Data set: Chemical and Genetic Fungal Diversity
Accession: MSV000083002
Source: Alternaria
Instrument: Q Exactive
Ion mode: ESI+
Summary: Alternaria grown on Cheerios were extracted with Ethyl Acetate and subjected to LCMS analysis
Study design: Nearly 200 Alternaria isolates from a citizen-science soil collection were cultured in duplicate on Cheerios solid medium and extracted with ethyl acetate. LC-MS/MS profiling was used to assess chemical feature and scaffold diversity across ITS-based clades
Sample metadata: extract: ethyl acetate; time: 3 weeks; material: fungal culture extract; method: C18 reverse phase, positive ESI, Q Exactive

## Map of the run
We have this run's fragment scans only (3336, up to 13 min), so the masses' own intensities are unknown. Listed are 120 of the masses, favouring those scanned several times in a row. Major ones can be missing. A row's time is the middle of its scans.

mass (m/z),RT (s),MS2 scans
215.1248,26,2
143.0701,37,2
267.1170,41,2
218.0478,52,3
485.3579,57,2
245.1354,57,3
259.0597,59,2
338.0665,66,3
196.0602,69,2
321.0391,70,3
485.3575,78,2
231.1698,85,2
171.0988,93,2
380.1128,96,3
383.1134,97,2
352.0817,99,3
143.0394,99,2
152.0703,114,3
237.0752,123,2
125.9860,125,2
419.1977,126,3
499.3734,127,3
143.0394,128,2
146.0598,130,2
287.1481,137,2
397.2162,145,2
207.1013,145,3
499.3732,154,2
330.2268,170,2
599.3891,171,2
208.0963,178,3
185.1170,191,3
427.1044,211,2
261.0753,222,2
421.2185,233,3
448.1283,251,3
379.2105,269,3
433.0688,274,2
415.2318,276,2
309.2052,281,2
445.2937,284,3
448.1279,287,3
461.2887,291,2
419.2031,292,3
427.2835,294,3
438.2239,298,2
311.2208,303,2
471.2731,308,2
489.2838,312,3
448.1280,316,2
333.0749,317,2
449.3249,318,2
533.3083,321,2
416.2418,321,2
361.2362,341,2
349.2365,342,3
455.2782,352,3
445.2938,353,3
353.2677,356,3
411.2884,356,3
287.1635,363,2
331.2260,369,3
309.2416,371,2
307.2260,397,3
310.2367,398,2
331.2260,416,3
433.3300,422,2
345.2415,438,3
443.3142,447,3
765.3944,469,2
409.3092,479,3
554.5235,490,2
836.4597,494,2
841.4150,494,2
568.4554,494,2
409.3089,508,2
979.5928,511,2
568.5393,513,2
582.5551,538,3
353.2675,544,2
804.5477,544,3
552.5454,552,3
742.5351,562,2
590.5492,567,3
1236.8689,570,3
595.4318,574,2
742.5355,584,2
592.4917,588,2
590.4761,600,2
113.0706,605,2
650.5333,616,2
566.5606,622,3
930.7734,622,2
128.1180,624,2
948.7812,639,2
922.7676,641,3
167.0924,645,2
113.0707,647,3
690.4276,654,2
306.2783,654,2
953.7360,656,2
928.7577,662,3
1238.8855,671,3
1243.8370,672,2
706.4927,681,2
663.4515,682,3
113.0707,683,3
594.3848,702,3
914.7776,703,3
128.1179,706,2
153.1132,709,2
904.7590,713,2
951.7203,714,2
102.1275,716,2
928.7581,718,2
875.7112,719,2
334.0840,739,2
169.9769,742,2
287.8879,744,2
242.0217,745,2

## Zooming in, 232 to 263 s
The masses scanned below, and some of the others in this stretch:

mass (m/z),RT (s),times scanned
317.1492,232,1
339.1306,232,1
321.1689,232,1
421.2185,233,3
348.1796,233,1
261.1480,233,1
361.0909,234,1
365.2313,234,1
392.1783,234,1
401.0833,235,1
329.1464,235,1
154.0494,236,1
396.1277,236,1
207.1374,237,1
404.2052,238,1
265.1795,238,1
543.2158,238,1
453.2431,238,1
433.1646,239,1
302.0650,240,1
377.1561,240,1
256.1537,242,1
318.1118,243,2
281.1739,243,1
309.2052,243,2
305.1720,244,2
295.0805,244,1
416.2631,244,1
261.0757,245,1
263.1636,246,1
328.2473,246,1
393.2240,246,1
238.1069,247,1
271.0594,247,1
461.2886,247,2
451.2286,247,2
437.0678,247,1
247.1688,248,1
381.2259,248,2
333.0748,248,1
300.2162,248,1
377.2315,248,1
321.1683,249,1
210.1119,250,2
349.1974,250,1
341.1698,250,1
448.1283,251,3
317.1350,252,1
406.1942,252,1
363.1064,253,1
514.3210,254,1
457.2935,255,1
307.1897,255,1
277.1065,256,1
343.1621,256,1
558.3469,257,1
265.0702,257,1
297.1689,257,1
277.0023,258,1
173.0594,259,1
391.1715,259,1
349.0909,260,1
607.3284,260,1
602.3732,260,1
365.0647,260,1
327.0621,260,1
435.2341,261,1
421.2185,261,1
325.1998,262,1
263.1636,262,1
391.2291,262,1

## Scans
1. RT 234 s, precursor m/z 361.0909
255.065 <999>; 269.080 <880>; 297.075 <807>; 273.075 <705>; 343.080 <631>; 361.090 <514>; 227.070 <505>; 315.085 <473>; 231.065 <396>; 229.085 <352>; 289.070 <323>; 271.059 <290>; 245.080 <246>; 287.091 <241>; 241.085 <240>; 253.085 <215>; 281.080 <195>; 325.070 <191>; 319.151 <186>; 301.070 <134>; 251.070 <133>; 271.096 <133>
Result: Composition C18H17O8+; not identified further.
Assigned peaks: 361.090 precursor; 343.080 C18H15O7+ loss of H2O; 325.070 C18H13O6+ loss of 2 H2O; 315.085 C17H15O6+ loss of CH2O2; 301.070 C16H13O6+ loss of C2H4O2; 297.075 C17H13O5+ loss of CH2O2 + H2O; 289.070 C15H13O6+ loss of C3H4O2; 287.091 C16H15O5+ loss of C2H2O3; 281.080 C17H13O4+ loss of CH4O4; 273.075 C15H13O5+ loss of C3H4O3; 271.096 C16H15O4+ loss of C2H2O4; 271.059 C15H11O5+ loss of C3H6O3; 269.080 C16H13O4+ loss of C2H4O4; 255.065 C15H11O4+ loss of C3H6O4; 253.085 C16H13O3+ loss of C2H4O5; 251.070 C16H11O3+ loss of C2H6O5; 245.080 C14H13O4+ loss of C4H4O4; 241.085 C15H13O3+ loss of C3H4O5; 231.065 C13H11O4+ loss of C5H6O4; 229.085 C14H13O3+ loss of C4H4O5; 227.070 C14H11O3+ loss of C4H6O5

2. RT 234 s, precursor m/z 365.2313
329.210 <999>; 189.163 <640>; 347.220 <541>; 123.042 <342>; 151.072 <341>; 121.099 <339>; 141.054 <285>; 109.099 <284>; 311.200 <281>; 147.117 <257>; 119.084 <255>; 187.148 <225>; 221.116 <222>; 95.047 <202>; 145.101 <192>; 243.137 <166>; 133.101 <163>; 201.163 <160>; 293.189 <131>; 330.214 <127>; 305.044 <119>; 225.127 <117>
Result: Ion C21H33O5+, likely [M+H]+ of C21H32O5; structure open.
Assigned peaks: 347.220 C21H31O4+ loss of H2O; 329.210 C21H29O3+ loss of 2 H2O; 311.200 C21H27O2+ loss of 3 H2O; 293.189 C21H25O+; 221.116 C13H17O3+ loss of C8H16O2; 201.163 C15H21+ loss of C6H12O5; 189.163 C14H21+ loss of C7H12O5; 187.148 C14H19+ loss of C7H14O5; 147.117 C11H15+; 145.101 C11H13+; 141.054 C7H9O3+; 133.101 C10H13+

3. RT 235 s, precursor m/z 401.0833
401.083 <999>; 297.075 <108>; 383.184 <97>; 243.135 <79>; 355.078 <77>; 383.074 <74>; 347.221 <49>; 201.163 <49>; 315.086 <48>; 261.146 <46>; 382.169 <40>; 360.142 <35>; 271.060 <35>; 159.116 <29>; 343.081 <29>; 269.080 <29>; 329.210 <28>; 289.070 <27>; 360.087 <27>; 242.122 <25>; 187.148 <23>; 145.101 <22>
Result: Ion formula probably C18H18NaO9+.
Assigned peaks: 401.083 precursor; 383.074 C18H16NaO8+ loss of H2O; 355.078 C17H16NaO7+ loss of CH2O2; 343.081 C18H15O7+; 315.086 C17H15O6+ loss of CH3NaO3; 297.075 C17H13O5+; 289.070 C15H13O6+ loss of C3H5NaO3; 271.060 C15H11O5+ loss of C3H7NaO4; 269.080 C16H13O4+ loss of C2H5NaO5; 159.116 C12H15+; 145.101 C11H13+

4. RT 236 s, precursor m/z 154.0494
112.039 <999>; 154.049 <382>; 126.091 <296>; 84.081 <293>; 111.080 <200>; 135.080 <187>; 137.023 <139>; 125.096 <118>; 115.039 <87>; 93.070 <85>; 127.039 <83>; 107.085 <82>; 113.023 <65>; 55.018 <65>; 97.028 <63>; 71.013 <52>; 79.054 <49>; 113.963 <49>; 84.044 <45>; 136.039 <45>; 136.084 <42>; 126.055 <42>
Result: Composition C7H8NO3+; not identified further.
Assigned peaks: 154.049 precursor; 137.023 C7H5O3+ loss of NH3; 136.039 C7H6NO2+ loss of H2O; 127.039 C6H7O3+ loss of HCN; 126.055 C6H8NO2+ loss of CO; 115.039 C5H7O3+ loss of C2HN; 113.023 C5H5O3+ loss of C2H3N; 112.039 C5H6NO2+ loss of C2H2O; 97.028 C5H5O2+ loss of C2H3NO; 84.044 C4H6NO+ loss of C3H2O2; 79.054 C6H7+ loss of CHNO3; 71.013 C3H3O2+ loss of C4H5NO; 55.018 C3H3O+ loss of C4H5NO2

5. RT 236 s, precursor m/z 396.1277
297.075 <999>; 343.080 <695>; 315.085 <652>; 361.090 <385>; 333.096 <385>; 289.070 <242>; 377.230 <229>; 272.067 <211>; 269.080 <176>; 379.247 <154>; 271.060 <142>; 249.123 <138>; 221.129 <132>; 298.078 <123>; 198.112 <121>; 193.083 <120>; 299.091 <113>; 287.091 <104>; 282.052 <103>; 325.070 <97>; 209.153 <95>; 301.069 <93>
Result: Ion C18H22NO9+, likely [M+NH4]+ of C18H18O9; structure open.
Assigned peaks: 361.090 C18H17O8+ loss of H2O + NH3; 343.080 C18H15O7+ loss of 2 H2O + NH3; 333.096 C17H17O7+ loss of CH5NO2; 325.070 C18H13O6+; 315.085 C17H15O6+; 301.069 C16H13O6+; 299.091 C17H15O5+; 297.075 C17H13O5+; 289.070 C15H13O6+ loss of C3H9NO3; 287.091 C16H15O5+ loss of C2H7NO4; 282.052 C16H10O5+•; 272.067 C15H12O5+•; 271.060 C15H11O5+; 269.080 C16H13O4+; 198.112 C10H16NO3+ loss of C8H6O6

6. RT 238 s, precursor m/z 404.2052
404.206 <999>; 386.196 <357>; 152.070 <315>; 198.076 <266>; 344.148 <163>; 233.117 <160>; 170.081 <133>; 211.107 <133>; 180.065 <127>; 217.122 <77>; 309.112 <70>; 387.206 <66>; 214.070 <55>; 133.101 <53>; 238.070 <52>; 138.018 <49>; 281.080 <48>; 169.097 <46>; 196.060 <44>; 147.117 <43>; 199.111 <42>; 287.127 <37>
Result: Ion C22H30NO6+, likely [M+H]+ of C22H29NO6; structure open.
Assigned peaks: 404.206 precursor; 386.196 C22H28NO5+ loss of H2O; 344.148 C19H22NO5+ loss of C3H8O; 309.112 C19H17O4+; 287.127 C17H19O4+ loss of C5H11NO2; 238.070 C11H12NO5+ loss of C11H18O; 233.117 C14H17O3+ loss of C8H13NO3; 217.122 C14H17O2+ loss of C8H13NO4; 214.070 C9H12NO5+ loss of C13H18O; 199.111 C14H15O+; 198.076 C9H12NO4+; 196.060 C9H10NO4+; 180.065 C9H10NO3+; 170.081 C8H12NO3+; 152.070 C8H10NO2+; 147.117 C11H15+; 138.018 C6H4NO3+; 133.101 C10H13+

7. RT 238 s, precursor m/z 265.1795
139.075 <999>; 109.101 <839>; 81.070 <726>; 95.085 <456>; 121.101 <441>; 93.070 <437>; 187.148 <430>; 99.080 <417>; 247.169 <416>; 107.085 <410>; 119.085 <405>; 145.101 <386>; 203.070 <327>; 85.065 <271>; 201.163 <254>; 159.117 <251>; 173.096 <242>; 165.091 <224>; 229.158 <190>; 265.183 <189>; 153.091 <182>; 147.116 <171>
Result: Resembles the [M+H]+ spectrum of 7-methylidene-10-oxo-4-propan-2-ylundec-5-enoic acid (C=C(C=CC(CCC(=O)O)C(C)C)CCC(C)=O, m/z 253.1798); the precursor differs by +C. 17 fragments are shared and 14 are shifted. Likely C16H24O3, observed as [M+H]+. The link is tentative.
Assigned peaks: 247.169 C16H23O2+ loss of H2O; 229.158 C16H21O+ loss of 2 H2O; 201.163 C15H21+ loss of CH2O2 + H2O; 187.148 C14H19+ loss of C2H6O3; 165.091 C10H13O2+ loss of C6H12O; 159.117 C12H15+ loss of C4H10O3; 153.091 C9H13O2+ loss of C7H12O; 147.116 C11H15+ loss of C5H10O3; 145.101 C11H13+ loss of C5H12O3; 139.075 C8H11O2+ loss of C8H14O; 119.085 C9H11+ loss of C7H14O3; 109.101 C8H13+ loss of C8H12O3; 107.085 C8H11+ loss of C8H14O3; 95.085 C7H11+ loss of C9H14O3; 93.070 C7H9+ loss of C9H16O3; 85.065 C5H9O+ loss of C11H16O2; 81.070 C6H9+ loss of C10H16O3

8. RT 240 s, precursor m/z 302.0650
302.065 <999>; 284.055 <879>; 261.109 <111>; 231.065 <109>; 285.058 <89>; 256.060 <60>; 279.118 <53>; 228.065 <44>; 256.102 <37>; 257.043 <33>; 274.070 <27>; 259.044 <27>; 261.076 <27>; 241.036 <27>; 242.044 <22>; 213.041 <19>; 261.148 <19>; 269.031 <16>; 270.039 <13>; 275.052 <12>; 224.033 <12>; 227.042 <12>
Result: Ion C15H12NO6+, likely [M+H]+ of C15H11NO6; structure open.
Assigned peaks: 302.065 precursor; 284.055 C15H10NO5+ loss of H2O; 256.060 C14H10NO4+ loss of CH2O2; 231.065 C13H11O4+ loss of C2HNO2; 228.065 C13H10NO3+ loss of C2H2O3

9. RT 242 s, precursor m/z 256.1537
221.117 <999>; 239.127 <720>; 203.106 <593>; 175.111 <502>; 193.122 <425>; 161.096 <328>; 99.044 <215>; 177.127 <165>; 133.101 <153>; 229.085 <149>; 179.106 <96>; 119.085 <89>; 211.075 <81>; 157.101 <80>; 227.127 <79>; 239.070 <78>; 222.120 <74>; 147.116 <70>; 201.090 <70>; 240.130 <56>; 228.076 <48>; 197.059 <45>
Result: Ion C13H22NO4+, likely [M+NH4]+ of C13H18O4; structure open.
Assigned peaks: 239.127 C13H19O4+ loss of NH3; 227.127 C12H19O4+ loss of CH3N; 221.117 C13H17O3+ loss of H2O + NH3; 203.106 C13H15O2+ loss of 2 H2O + NH3; 193.122 C12H17O2+ loss of CH5NO2; 179.106 C11H15O2+ loss of C2H7NO2; 177.127 C12H17O+ loss of CH5NO3; 175.111 C12H15O+; 161.096 C11H13O+; 157.101 C12H13+; 147.116 C11H15+ loss of C2H7NO4; 133.101 C10H13+ loss of C3H9NO4; 119.085 C9H11+ loss of C4H11NO4; 99.044 C5H7O2+ loss of C8H15NO2
Candidates for C13H18O4 [M+NH4]+, with the chance of each: 0.06 CC12CCC(O)(CC=CC3CC(=O)OC3C1)O2; 0.05 CC12CCC(=O)C(CCC(=O)O)C1CCC2=O; 0.89 something else

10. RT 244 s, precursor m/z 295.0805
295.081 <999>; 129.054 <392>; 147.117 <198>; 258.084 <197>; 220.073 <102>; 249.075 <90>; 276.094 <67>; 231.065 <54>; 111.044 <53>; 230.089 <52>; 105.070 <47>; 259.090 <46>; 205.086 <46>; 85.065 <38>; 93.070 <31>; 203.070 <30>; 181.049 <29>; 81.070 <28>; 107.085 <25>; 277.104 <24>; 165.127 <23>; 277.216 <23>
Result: Ion C14H15O7+, likely [M+H]+ of C14H14O7; structure open.
Assigned peaks: 295.081 precursor; 249.075 C13H13O5+ loss of CH2O2; 231.065 C13H11O4+ loss of CH2O2 + H2O; 220.073 C12H12O4+•; 205.086 C12H13O3+ loss of C2H2O4; 203.070 C12H11O3+ loss of C2H4O4; 181.049 C9H9O4+ loss of C5H6O3; 129.054 C6H9O3+ loss of C8H6O4; 111.044 C6H7O2+ loss of C8H8O5; 107.085 C8H11+ loss of C6H4O7; 105.070 C8H9+ loss of C6H6O7; 93.070 C7H9+; 85.065 C5H9O+; 81.070 C6H9+

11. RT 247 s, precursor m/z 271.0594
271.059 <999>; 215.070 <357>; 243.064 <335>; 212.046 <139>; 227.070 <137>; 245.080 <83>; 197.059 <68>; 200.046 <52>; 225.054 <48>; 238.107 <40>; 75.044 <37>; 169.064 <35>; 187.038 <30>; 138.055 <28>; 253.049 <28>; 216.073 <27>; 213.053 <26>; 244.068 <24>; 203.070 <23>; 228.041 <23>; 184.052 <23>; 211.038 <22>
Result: Composition C15H11O5+; not identified further.
Assigned peaks: 271.059 precursor; 253.049 C15H9O4+ loss of H2O; 243.064 C14H11O4+ loss of CO; 227.070 C14H11O3+ loss of CO2; 225.054 C14H9O3+ loss of CH2O2; 215.070 C13H11O3+ loss of C2O2; 212.046 C13H8O3+•; 211.038 C13H7O3+ loss of C2H4O2; 200.046 C12H8O3+•; 197.059 C13H9O2+ loss of C2H2O3; 187.038 C11H7O3+ loss of C4H4O2; 169.064 C12H9O+ loss of C3H2O4

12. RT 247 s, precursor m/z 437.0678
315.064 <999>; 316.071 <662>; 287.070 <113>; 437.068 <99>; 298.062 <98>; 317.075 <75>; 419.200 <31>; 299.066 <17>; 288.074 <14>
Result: Ranked ion formulas (unconfirmed): C15H21N2O9S2+, score 0.10.

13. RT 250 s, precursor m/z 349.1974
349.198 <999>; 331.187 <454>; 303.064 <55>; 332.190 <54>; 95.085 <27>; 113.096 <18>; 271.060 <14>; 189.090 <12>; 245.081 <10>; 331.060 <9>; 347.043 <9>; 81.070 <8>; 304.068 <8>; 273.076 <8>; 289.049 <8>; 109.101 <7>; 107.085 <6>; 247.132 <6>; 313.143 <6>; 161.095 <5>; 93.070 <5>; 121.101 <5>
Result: Ion C18H30NaO5+, likely [M+Na]+ of C18H30O5; structure open.
Assigned peaks: 349.198 precursor; 331.187 C18H28NaO4+ loss of H2O; 95.085 C7H11+
Candidates for C18H30O5 [M+Na]+, with the chance of each: 0.07 2,3-dinor-15-F2t-IsoP, CCCCCC(O)C=CC1C(O)CC(O)C1CC=CCC(=O)O; 0.03 16-D1c-PhytoP, CCC(O)C=CC1C(=O)CC(O)C1CCCCCCCC(=O)O; 0.90 something else

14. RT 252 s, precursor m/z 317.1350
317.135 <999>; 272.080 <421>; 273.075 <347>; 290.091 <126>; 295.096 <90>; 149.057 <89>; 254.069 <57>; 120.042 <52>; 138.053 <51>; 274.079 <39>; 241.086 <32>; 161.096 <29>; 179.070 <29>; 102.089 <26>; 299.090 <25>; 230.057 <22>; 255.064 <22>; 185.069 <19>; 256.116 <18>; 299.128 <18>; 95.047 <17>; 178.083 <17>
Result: Probably not a sample metabolite as such: calcium adduct ion, CaC10H26N2O5Na+.

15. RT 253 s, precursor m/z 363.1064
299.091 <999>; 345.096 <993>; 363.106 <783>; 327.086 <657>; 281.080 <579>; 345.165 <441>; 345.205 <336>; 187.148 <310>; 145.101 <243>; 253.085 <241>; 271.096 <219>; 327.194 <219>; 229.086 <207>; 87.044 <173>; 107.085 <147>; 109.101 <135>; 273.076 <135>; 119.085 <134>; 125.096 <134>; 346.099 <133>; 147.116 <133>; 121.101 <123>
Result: Formula C18H18O8 ([M+H]+), rings plus double bonds: 10. No structure assigned.
Assigned peaks: 363.106 precursor; 345.096 C18H17O7+ loss of H2O; 327.086 C18H15O6+ loss of 2 H2O; 299.091 C17H15O5+ loss of CH2O2 + H2O; 281.080 C17H13O4+; 273.076 C15H13O5+ loss of C3H6O3; 271.096 C16H15O4+ loss of C2H4O4; 253.085 C16H13O3+ loss of C2H6O5; 229.086 C14H13O3+ loss of C4H6O5; 147.116 C11H15+; 145.101 C11H13+; 125.096 C8H13O+; 119.085 C9H11+; 109.101 C8H13+; 107.085 C8H11+; 87.044 C4H7O2+

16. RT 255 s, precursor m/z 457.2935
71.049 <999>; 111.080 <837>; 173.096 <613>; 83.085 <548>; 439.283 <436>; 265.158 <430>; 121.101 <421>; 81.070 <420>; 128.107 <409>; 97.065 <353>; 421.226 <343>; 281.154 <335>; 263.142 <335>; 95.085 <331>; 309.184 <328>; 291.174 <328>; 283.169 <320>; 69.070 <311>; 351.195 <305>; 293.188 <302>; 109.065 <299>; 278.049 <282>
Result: Mass differences fit H2O to 439.283. Fragments with one fitting formula: 128.107 C7H14NO+, 111.080 C7H11O+, 109.065 C7H9O+, 97.065 C6H9O+, 95.085 C7H11+, 83.085 C6H11+, 81.070 C6H9+, 71.049 C4H7O+, 69.070 C5H9+.

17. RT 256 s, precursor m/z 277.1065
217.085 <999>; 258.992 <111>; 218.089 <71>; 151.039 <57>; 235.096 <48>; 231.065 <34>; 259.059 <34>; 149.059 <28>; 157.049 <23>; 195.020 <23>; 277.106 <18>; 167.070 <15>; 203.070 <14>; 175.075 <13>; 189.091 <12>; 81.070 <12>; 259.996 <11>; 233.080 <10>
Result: Ion C15H17O5+, likely [M+H]+ of C15H16O5; structure open.
Assigned peaks: 277.106 precursor; 235.096 C13H15O4+ loss of C2H2O; 217.085 C13H13O3+ loss of C2H4O2; 151.039 C8H7O3+ loss of C7H10O2

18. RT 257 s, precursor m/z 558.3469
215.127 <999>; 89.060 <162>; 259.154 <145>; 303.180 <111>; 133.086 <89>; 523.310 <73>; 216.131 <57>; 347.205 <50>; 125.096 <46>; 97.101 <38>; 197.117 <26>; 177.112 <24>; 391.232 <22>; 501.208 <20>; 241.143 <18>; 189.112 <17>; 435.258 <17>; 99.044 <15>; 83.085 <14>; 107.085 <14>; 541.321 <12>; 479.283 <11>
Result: Ion C25H52NO12+, likely [M+NH4]+ of C25H48O12; structure open.
Assigned peaks: 523.310 C25H47O11+ loss of H2O + NH3; 303.180 C15H27O6+; 259.154 C13H23O5+; 215.127 C11H19O4+; 133.086 C6H13O3+; 125.096 C8H13O+; 89.060 C4H9O2+
Candidates for C25H48O12 [M+NH4]+, with the chance of each: 0.13 O=C(O)CCCCCCCC(=O)OCCOCCOCCOCCOCCOCCOCCOCCO (in silico); 0.09 O=C(CCCCCCCC(=O)OCCOCCOCCOCCO)OCCOCCOCCOCCO (in silico); 0.78 something else

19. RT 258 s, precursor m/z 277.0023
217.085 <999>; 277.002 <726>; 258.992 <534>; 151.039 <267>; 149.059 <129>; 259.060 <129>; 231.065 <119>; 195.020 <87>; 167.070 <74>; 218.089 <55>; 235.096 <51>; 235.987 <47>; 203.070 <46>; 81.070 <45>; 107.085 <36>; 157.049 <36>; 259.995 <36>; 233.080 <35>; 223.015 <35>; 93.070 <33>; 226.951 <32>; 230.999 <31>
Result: Mass differences fit H2O to 258.992.

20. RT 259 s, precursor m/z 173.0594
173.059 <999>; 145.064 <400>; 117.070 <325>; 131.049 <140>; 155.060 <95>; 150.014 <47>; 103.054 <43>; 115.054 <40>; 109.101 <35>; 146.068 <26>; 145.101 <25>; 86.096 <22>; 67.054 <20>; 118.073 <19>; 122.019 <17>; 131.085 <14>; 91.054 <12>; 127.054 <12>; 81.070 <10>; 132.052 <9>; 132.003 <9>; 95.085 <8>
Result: Composition C11H9O2+; not identified further.
Assigned peaks: 173.059 precursor; 145.064 C10H9O+ loss of CO; 131.049 C9H7O+ loss of C2H2O; 117.070 C9H9+ loss of C2O2; 115.054 C9H7+ loss of C2H2O2; 103.054 C8H7+ loss of C3H2O2

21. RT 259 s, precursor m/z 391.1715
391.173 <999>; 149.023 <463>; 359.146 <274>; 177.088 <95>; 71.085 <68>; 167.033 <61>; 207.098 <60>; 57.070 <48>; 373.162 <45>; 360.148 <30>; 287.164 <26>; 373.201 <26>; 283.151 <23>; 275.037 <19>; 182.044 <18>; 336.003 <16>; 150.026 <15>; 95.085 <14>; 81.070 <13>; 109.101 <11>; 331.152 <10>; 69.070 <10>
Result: Ion C19H28NaO7+, likely [M+Na]+ of C19H28O7; structure open.
Assigned peaks: 391.173 precursor; 373.162 C19H26NaO6+ loss of H2O; 359.146 C18H24NaO6+ loss of CH4O; 287.164 C18H23O3+; 283.151 C13H24NaO5+ loss of C6H4O2; 207.098 C10H16NaO3+ loss of C9H12O4; 177.088 C9H14NaO2+; 167.033 C8H7O4+; 149.023 C8H5O3+; 71.085 C5H11+; 57.070 C4H9+

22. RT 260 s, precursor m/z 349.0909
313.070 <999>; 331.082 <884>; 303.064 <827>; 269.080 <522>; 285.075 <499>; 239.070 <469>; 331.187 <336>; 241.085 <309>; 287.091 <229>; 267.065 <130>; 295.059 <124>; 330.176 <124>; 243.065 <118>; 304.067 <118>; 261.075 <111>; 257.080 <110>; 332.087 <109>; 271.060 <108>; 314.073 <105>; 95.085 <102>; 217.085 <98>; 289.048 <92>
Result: Ion C17H17O8+, likely [M+H]+ of C17H16O8; structure open.
Assigned peaks: 313.070 C17H13O6+ loss of 2 H2O; 295.059 C17H11O5+ loss of 3 H2O; 287.091 C16H15O5+ loss of CH2O3; 285.075 C16H13O5+ loss of CH2O2 + H2O; 271.060 C15H11O5+ loss of C2H6O3; 269.080 C16H13O4+ loss of CH4O4; 267.065 C16H11O4+; 261.075 C14H13O5+ loss of C3H4O3; 257.080 C15H13O4+ loss of C2H4O4; 243.065 C14H11O4+ loss of C3H6O4; 241.085 C15H13O3+ loss of C2H4O5; 239.070 C15H11O3+ loss of C2H6O5; 217.085 C13H13O3+ loss of C4H4O5; 95.085 C7H11+

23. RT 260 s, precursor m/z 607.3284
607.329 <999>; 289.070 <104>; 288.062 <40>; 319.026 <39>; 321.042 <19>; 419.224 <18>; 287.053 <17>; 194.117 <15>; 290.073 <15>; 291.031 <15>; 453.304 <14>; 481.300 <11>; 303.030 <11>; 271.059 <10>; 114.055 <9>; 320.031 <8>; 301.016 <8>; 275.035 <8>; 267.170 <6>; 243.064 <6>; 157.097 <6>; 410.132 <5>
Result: Ion C27H52NaO13+, likely [M+Na]+ of C27H52O13; structure open. Another ion of the same compound would help confirm this.
Assigned peaks: 607.329 precursor; 481.300 C23H45O10+ loss of C4H7NaO3; 453.304 C22H45O9+ loss of C5H7NaO4; 419.224 C18H36NaO9+ loss of C9H16O4; 321.042 C9H14NaO11+; 291.031 C8H12NaO10+; 289.070 C15H13O6+; 271.059 C15H11O5+; 243.064 C14H11O4+

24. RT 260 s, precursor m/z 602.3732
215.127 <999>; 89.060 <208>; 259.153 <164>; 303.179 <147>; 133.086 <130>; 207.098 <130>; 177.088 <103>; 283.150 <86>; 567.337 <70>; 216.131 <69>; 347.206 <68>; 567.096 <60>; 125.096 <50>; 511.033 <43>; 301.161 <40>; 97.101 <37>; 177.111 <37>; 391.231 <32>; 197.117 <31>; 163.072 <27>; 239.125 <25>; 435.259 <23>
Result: Elutes with scan 23, and the two masses fit one molecule, C27H52O13, as [M+Na]+ there and [M+NH4]+ here. The ion is then C27H56NO13+.
Assigned peaks: 567.337 C27H51O12+ loss of H2O + NH3; 303.179 C15H27O6+; 259.153 C13H23O5+; 215.127 C11H19O4+; 133.086 C6H13O3+; 125.096 C8H13O+; 89.060 C4H9O2+
Candidates for C27H52O13 [M+NH4]+, with the chance of each: 0.15 O=C(O)CCCCCCCC(=O)OCCOCCOCCOCCOCCOCCOCCOCCOCCO (in silico); 0.07 O=C(CCCCCCCC(=O)OCCOCCOCCOCCOCCO)OCCOCCOCCOCCO (in silico); 0.78 something else

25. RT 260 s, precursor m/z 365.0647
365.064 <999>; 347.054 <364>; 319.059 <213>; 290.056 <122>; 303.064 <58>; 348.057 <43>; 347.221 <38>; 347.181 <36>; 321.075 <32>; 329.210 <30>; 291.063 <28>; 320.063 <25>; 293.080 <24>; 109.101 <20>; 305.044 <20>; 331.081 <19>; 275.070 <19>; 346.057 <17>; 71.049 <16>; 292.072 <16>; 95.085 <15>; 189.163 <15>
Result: Ion C20H13O7+, likely [M+H]+ of C20H12O7; structure open.
Assigned peaks: 365.064 precursor; 347.054 C20H11O6+ loss of H2O; 321.075 C19H13O5+ loss of CO2; 319.059 C19H11O5+ loss of CH2O2; 303.064 C19H11O4+ loss of CH2O3; 293.080 C18H13O4+ loss of C2O3; 290.056 C18H10O4+•; 275.070 C18H11O3+ loss of C2H2O4
Candidates for C20H12O7 [M+H]+, with the chance of each: 0.22 Gallein, O=C1OC2(c3ccccc31)c1ccc(O)c(O)c1Oc1c2ccc(O)c1O; 0.14 O=C1C=Cc2c3ccc(O)c4c3c(c3ccc(O)c1c23)C(O)C(C(=O)O)O4; 0.08 O=C1OC2(c3ccc(O)cc31)c1cccc(O)c1Oc1c2ccc(O)c1O; 0.06 O=C1OC2(c3ccccc31)c1c(O)cc(O)cc1Oc1cc(O)cc(O)c12; 0.06 O=C1C=Cc2c3ccc(O)c4c3c(c3ccc(O)c1c23)CC(O)(C(=O)O)O4; 0.44 something else

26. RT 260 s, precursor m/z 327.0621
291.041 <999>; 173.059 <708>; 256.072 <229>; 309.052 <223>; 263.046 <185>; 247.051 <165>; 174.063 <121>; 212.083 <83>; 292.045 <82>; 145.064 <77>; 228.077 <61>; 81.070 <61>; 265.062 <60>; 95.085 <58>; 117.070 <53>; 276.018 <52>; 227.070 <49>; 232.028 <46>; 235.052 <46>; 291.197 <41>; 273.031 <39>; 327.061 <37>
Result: Ion C15H16ClO6+, likely [M+H]+ of C15H15ClO6; structure open.
Assigned peaks: 327.061 precursor; 309.052 C15H14ClO5+ loss of H2O; 291.041 C15H12ClO4+ loss of 2 H2O; 265.062 C14H14ClO3+ loss of CH2O3; 263.046 C14H12ClO3+ loss of CH2O2 + H2O; 256.072 C15H12O4+•; 247.051 C14H12ClO2+ loss of CH4O4; 235.052 C13H12ClO2+ loss of C2H4O4; 227.070 C14H11O3+; 173.059 C11H9O2+ loss of C4H7ClO4; 145.064 C10H9O+ loss of C5H7ClO5; 117.070 C9H9+; 95.085 C7H11+; 81.070 C6H9+

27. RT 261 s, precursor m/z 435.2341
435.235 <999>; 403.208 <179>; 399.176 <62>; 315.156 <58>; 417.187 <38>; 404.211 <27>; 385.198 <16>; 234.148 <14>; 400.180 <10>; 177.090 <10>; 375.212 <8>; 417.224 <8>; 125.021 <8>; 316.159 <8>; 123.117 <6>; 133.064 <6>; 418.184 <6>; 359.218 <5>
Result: Ion C22H36NaO7+, likely [M+Na]+ of C22H36O7; structure open.
Assigned peaks: 435.235 precursor; 417.224 C22H34NaO6+ loss of H2O; 403.208 C21H32NaO6+ loss of CH4O; 375.212 C20H32NaO5+ loss of C2H4O2; 315.156 C17H24NaO4+ loss of C5H12O3; 177.090 C11H13O2+; 125.021 C4H6NaO3+

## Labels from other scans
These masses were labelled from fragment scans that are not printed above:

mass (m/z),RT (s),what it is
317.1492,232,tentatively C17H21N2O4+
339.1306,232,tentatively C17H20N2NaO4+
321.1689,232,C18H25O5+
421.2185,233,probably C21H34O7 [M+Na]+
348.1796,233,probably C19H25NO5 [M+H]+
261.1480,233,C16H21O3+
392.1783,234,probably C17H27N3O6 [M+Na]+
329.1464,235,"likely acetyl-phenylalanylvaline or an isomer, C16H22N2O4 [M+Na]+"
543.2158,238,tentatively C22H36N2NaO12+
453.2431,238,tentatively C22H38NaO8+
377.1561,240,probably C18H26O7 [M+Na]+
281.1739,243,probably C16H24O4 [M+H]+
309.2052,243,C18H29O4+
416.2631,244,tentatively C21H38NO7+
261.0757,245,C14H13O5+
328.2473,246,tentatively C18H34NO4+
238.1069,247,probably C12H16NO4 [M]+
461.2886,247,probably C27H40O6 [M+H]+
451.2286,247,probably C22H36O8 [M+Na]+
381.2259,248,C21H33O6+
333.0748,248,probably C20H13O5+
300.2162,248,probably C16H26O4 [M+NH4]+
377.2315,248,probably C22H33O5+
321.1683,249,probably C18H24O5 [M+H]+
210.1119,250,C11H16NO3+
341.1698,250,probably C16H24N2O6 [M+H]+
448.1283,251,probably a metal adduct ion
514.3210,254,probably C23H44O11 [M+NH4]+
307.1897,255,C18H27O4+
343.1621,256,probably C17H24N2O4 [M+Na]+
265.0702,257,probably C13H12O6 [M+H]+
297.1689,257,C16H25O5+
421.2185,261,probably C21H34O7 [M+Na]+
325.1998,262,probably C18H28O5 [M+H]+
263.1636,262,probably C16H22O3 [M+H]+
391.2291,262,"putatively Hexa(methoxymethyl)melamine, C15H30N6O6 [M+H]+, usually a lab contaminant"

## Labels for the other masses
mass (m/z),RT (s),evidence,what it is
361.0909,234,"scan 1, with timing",probably [M+H-H2O]+ of the molecule that gives 396.1277 (C18H18O9)
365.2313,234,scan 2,probably C21H32O5 [M+H]+
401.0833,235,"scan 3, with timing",probably [M+Na]+ of the molecule that gives 396.1277 (C18H18O9)
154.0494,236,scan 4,C7H8NO3+
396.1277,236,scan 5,probably C18H18O9 [M+NH4]+
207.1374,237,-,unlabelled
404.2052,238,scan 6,probably C22H29NO6 [M+H]+
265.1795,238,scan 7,probably C16H24O3 [M+H]+
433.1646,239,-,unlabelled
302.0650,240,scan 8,probably C15H11NO6 [M+H]+
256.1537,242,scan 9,probably C13H18O4 [M+NH4]+
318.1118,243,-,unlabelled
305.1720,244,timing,probably [M+Na]+ of the molecule that gives 300.2162 (C16H26O4)
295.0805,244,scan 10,probably C14H14O7 [M+H]+
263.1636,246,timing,probably [M+H-H2O]+ of the molecule that gives 281.1739 (C16H24O4)
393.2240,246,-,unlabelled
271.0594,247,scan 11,C15H11O5+
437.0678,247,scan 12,unlabelled
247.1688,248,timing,probably [M+H-2H2O]+ of the molecule that gives 300.2162 (C16H26O4)
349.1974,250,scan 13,probably C18H30O5 [M+Na]+
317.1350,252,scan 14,probably a calcium adduct ion
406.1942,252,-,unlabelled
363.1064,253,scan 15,probably C18H18O8 [M+H]+
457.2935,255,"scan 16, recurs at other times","unlabelled (perhaps background, or a peak's tail)"
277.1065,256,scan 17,probably C15H16O5 [M+H]+
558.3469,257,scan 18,probably C25H48O12 [M+NH4]+
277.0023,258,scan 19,unlabelled
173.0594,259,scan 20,C11H9O2+
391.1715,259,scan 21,probably C19H28O7 [M+Na]+
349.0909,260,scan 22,probably C17H16O8 [M+H]+
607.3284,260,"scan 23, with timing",probably [M+Na]+ of the molecule that gives 602.3732 (C27H52O13)
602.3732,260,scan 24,probably C27H52O13 [M+NH4]+
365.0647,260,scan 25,probably C20H12O7 [M+H]+
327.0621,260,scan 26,probably C15H15ClO6 [M+H]+
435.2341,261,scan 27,probably C22H36O7 [M+Na]+

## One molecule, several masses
- At 236 s, 3 masses probably come from one molecule, C18H18O9: 396.1277 [M+NH4]+, 401.0833 [M+Na]+ and 361.0909 [M+H-H2O]+.
- At 243 s, 2 masses probably come from one molecule, C16H24O4: 281.1739 [M+H]+ and 263.1636 [M+H-H2O]+.
- At 248 s, 3 masses probably come from one molecule, C16H26O4: 300.2162 [M+NH4]+, 305.1720 [M+Na]+ and 247.1688 [M+H-2H2O]+.
- At 260 s, 2 masses probably come from one molecule, C27H52O13: 602.3732 [M+NH4]+ and 607.3284 [M+Na]+.